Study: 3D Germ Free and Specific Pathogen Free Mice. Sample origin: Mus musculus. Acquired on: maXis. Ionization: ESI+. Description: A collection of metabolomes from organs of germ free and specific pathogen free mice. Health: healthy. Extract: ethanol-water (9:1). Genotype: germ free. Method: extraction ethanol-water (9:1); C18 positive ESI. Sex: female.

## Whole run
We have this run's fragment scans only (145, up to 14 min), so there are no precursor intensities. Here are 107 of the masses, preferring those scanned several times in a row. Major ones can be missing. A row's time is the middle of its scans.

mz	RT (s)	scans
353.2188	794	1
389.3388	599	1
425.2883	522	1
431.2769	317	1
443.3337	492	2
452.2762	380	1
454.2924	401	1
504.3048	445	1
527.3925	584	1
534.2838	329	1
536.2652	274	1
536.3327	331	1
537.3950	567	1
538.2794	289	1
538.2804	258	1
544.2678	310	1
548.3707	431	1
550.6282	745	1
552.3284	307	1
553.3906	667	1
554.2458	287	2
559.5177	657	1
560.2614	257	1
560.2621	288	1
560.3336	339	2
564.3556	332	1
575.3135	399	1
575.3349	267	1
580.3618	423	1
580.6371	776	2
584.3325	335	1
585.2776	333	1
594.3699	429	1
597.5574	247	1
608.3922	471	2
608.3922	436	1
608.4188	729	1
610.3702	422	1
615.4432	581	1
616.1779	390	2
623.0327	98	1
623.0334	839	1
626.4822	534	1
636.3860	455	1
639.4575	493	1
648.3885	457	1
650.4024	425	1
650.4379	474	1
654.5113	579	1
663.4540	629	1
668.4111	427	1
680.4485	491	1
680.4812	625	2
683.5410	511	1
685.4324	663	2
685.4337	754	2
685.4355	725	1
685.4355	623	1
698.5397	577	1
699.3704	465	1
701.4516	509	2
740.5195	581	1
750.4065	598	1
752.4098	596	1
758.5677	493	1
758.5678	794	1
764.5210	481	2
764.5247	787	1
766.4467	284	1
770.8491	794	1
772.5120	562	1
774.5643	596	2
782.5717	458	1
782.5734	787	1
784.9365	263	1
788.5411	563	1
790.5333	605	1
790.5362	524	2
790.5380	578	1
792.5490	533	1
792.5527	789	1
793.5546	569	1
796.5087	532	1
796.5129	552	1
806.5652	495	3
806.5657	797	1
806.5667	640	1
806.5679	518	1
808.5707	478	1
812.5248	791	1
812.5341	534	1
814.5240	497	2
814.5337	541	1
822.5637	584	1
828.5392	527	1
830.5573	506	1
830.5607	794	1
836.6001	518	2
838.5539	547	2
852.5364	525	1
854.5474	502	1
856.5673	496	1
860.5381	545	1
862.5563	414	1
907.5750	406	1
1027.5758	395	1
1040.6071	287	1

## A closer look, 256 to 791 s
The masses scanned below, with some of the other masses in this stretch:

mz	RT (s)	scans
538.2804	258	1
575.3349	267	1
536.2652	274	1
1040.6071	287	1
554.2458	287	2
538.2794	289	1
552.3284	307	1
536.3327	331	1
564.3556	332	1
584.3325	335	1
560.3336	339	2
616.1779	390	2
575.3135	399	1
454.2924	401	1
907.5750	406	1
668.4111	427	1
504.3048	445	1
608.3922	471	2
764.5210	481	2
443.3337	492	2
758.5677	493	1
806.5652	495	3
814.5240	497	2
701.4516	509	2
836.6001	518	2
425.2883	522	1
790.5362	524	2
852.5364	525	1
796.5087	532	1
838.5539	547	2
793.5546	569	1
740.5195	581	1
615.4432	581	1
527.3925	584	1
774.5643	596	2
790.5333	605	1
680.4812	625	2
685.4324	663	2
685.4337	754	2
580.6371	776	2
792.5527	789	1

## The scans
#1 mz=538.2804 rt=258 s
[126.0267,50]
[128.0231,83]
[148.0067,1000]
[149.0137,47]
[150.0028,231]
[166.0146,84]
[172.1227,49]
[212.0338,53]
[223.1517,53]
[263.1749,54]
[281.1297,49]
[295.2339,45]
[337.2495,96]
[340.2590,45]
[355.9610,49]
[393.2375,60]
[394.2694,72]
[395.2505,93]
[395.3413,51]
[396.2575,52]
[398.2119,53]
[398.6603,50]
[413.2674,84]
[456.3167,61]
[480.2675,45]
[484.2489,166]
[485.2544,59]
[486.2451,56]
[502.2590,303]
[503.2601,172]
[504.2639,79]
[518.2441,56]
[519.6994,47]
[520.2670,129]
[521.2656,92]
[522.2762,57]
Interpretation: Losses from the precursor: 2 H2O to 502.2590, 3 H2O to 484.2489. C26H45NNaO7S+; most likely C26H45NO7S as [M+Na]+. No structure assigned.

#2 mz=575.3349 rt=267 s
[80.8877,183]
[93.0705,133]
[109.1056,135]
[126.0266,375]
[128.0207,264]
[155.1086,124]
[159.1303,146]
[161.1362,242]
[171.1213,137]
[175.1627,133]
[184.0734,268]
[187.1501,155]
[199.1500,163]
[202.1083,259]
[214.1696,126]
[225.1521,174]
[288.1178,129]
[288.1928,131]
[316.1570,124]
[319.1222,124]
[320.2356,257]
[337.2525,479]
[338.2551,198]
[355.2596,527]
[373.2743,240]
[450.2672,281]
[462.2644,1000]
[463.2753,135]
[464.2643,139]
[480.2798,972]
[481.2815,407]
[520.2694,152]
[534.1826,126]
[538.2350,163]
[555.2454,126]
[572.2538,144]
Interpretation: Small ions: 93.0705 C7H9+.

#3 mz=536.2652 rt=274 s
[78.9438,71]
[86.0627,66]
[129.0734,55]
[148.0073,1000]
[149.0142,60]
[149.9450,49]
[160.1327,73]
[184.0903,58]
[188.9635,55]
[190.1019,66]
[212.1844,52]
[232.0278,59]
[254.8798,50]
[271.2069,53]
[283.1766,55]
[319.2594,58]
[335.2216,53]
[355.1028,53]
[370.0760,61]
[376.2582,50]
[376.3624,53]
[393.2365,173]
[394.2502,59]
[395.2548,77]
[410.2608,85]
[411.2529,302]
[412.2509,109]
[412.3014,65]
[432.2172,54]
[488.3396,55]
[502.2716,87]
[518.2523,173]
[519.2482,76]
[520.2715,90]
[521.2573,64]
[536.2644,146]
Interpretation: C26H43NNaO7S+; most likely C26H43NO7S as [M+Na]+. No structure assigned.

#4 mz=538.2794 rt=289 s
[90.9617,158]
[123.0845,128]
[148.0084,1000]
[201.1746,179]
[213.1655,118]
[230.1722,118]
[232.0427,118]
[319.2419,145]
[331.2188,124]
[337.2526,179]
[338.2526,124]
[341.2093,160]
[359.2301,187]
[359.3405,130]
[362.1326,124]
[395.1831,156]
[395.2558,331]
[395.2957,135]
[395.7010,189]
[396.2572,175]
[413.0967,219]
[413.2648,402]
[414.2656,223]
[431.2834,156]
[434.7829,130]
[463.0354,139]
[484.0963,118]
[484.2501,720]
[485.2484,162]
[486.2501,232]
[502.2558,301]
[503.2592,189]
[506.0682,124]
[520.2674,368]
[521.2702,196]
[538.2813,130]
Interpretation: Losses from the precursor: H2O to 520.2674, 3 H2O to 484.2501. Composition C26H45NNaO7S+; not identified further.

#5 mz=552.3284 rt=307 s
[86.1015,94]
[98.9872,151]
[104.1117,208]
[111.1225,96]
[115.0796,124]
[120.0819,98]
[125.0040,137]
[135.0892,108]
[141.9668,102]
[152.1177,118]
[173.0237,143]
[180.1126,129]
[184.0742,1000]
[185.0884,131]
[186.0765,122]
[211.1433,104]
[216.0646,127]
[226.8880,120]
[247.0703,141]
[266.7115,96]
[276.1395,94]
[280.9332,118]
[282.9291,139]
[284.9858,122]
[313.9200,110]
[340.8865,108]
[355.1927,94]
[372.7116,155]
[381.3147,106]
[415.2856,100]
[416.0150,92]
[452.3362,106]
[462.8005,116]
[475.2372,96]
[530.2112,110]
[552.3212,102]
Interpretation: Tentative composition C26H51NO9P+.

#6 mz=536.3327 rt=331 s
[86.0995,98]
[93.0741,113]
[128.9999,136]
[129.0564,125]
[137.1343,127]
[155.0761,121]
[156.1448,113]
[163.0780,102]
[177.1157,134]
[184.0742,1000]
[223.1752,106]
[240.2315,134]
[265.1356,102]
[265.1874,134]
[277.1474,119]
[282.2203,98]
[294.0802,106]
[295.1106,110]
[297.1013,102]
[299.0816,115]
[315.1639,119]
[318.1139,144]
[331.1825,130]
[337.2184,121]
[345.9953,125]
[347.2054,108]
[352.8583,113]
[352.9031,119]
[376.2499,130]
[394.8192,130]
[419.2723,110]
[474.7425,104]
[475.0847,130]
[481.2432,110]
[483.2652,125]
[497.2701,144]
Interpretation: Tentative composition C26H51NO8P+. A better scan would help confirm this. Much of the strong signal is not assigned to this ion.

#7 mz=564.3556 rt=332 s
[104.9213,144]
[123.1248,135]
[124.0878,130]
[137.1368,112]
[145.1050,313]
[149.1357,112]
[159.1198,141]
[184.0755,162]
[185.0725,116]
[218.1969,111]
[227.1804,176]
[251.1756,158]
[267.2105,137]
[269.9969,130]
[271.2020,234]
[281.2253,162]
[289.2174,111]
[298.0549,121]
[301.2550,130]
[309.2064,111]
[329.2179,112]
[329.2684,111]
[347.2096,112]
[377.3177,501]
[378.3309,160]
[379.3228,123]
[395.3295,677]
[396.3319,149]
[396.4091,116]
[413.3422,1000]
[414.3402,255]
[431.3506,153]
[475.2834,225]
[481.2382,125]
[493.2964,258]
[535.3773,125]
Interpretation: Tentative composition C28H54NO8S+. This ion alone may not settle the call.

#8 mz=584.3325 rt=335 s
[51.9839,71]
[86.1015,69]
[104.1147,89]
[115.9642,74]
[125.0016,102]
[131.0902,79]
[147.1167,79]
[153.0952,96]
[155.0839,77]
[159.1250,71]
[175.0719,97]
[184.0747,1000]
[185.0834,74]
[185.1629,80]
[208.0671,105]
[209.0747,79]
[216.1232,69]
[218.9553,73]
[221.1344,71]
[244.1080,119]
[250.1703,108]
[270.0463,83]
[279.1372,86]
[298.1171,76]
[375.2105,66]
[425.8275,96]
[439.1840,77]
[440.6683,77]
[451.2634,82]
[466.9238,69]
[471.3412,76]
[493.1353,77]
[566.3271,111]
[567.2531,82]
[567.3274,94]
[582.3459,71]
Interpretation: Tentative composition C30H51NO8P+. A better scan would help confirm this.

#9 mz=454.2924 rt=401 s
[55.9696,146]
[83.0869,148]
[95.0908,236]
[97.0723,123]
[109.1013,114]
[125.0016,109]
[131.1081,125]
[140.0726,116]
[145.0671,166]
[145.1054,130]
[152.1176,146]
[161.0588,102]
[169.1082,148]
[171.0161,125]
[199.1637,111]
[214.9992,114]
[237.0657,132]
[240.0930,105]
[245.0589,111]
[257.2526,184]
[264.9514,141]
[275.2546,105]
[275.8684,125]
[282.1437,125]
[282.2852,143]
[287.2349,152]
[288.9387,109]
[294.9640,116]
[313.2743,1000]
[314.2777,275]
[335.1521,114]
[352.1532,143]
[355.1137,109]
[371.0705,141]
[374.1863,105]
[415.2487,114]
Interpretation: [M+H]+ of LPE 16:0, C21H44NO7P (rule-based lipid annotation). The spectrum gives chain length, not branching or attachment site.

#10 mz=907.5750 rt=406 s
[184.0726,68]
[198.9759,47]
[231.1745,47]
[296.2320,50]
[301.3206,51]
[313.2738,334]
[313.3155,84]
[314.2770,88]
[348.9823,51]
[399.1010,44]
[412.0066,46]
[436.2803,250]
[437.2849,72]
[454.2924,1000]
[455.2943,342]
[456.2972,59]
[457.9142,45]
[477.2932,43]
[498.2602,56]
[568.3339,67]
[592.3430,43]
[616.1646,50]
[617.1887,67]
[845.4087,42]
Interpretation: Composition C42H89N2O14P2+; not identified further.

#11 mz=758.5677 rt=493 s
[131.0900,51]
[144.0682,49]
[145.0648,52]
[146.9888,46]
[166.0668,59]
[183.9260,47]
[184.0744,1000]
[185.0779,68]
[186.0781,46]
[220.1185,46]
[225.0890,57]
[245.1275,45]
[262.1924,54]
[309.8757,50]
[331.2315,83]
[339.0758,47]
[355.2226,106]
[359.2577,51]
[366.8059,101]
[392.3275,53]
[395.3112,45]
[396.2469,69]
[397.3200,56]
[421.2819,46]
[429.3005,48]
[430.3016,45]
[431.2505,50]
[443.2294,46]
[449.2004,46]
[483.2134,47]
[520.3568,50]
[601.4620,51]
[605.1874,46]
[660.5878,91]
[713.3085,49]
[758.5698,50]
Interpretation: Lipid: PC 34:2 (C42H80NO8P, [M+H]+).

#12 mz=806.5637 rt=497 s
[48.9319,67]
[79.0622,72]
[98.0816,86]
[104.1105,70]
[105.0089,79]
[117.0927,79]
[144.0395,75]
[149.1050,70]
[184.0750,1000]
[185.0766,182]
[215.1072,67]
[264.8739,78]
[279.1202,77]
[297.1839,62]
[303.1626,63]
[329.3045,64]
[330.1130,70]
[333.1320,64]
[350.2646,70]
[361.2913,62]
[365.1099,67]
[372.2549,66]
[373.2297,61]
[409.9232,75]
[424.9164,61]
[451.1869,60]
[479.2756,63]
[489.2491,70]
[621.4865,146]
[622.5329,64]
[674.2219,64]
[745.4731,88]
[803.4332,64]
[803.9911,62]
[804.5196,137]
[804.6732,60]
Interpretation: Level 3: PC 38:6 | C46H80NO8P | [M+H]+.

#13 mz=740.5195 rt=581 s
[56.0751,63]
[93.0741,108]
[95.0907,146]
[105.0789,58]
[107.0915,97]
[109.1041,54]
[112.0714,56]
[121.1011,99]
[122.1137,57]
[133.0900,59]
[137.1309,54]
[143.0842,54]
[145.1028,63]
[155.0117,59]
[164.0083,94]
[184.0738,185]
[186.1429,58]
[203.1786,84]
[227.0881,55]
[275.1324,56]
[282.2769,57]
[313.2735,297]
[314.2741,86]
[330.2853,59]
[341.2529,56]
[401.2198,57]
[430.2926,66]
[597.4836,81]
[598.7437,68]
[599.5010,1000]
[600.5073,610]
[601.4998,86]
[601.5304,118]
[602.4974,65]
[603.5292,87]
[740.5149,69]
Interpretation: Composition C41H75NO8P+; not identified further. Likely class: Glycerophospholipids.

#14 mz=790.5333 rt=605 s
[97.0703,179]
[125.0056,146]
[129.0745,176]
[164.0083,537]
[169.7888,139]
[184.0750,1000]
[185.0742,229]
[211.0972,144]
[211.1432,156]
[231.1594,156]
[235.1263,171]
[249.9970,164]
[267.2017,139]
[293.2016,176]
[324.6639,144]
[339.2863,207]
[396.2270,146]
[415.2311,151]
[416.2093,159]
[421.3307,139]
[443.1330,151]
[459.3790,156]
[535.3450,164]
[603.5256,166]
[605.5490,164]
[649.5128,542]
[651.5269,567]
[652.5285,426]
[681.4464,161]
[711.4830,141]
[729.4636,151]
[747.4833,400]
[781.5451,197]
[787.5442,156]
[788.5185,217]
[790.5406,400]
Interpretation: Level 4: C45H77NO8P+.

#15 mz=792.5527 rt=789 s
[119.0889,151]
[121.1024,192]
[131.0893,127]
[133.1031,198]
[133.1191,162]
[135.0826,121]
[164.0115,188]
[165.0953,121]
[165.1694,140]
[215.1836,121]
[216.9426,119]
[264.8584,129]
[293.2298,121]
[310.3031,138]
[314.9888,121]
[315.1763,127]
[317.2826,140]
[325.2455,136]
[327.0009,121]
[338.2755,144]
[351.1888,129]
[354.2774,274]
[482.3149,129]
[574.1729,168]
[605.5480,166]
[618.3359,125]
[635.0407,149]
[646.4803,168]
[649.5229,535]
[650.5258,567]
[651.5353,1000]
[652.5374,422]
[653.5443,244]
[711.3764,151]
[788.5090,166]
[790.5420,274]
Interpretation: phosphatidylethanolamine; PE 40:6; C45H78NO8P; [M+H]+. Sum composition; the individual chains are not resolved.

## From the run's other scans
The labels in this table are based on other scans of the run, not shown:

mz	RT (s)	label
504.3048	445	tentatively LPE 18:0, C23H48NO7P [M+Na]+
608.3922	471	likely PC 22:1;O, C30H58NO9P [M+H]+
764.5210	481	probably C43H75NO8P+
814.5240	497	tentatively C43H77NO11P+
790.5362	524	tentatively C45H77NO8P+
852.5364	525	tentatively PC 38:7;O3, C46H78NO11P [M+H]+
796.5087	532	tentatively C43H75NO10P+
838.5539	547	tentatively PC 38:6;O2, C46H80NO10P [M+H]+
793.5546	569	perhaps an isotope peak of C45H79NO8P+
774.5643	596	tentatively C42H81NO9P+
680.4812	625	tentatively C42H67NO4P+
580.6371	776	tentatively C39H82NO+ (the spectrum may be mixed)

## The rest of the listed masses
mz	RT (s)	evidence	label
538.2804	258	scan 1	probably C26H45NO7S [M+Na]+
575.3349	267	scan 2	not assigned
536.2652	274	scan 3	probably C26H43NO7S [M+Na]+
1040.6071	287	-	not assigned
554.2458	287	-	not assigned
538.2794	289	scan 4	probably C26H45NNaO7S+
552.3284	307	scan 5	tentatively C26H51NO9P+
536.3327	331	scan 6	tentatively C26H51NO8P+ (the spectrum may be mixed)
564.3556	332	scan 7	tentatively C28H54NO8S+
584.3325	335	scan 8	tentatively C30H51NO8P+
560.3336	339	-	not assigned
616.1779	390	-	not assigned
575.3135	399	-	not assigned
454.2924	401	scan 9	LPE 16:0, C21H44NO7P [M+H]+
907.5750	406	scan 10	C42H89N2O14P2+
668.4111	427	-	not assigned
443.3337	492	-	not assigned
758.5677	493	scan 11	PC 34:2, C42H80NO8P [M+H]+
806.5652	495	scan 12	PC 38:6, C46H80NO8P [M+H]+
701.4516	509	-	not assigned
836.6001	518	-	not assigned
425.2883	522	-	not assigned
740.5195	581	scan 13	C41H75NO8P+
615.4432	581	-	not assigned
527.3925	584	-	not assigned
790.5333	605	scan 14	C45H77NO8P+
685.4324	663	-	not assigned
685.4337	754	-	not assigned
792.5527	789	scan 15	PE 40:6, C45H78NO8P [M+H]+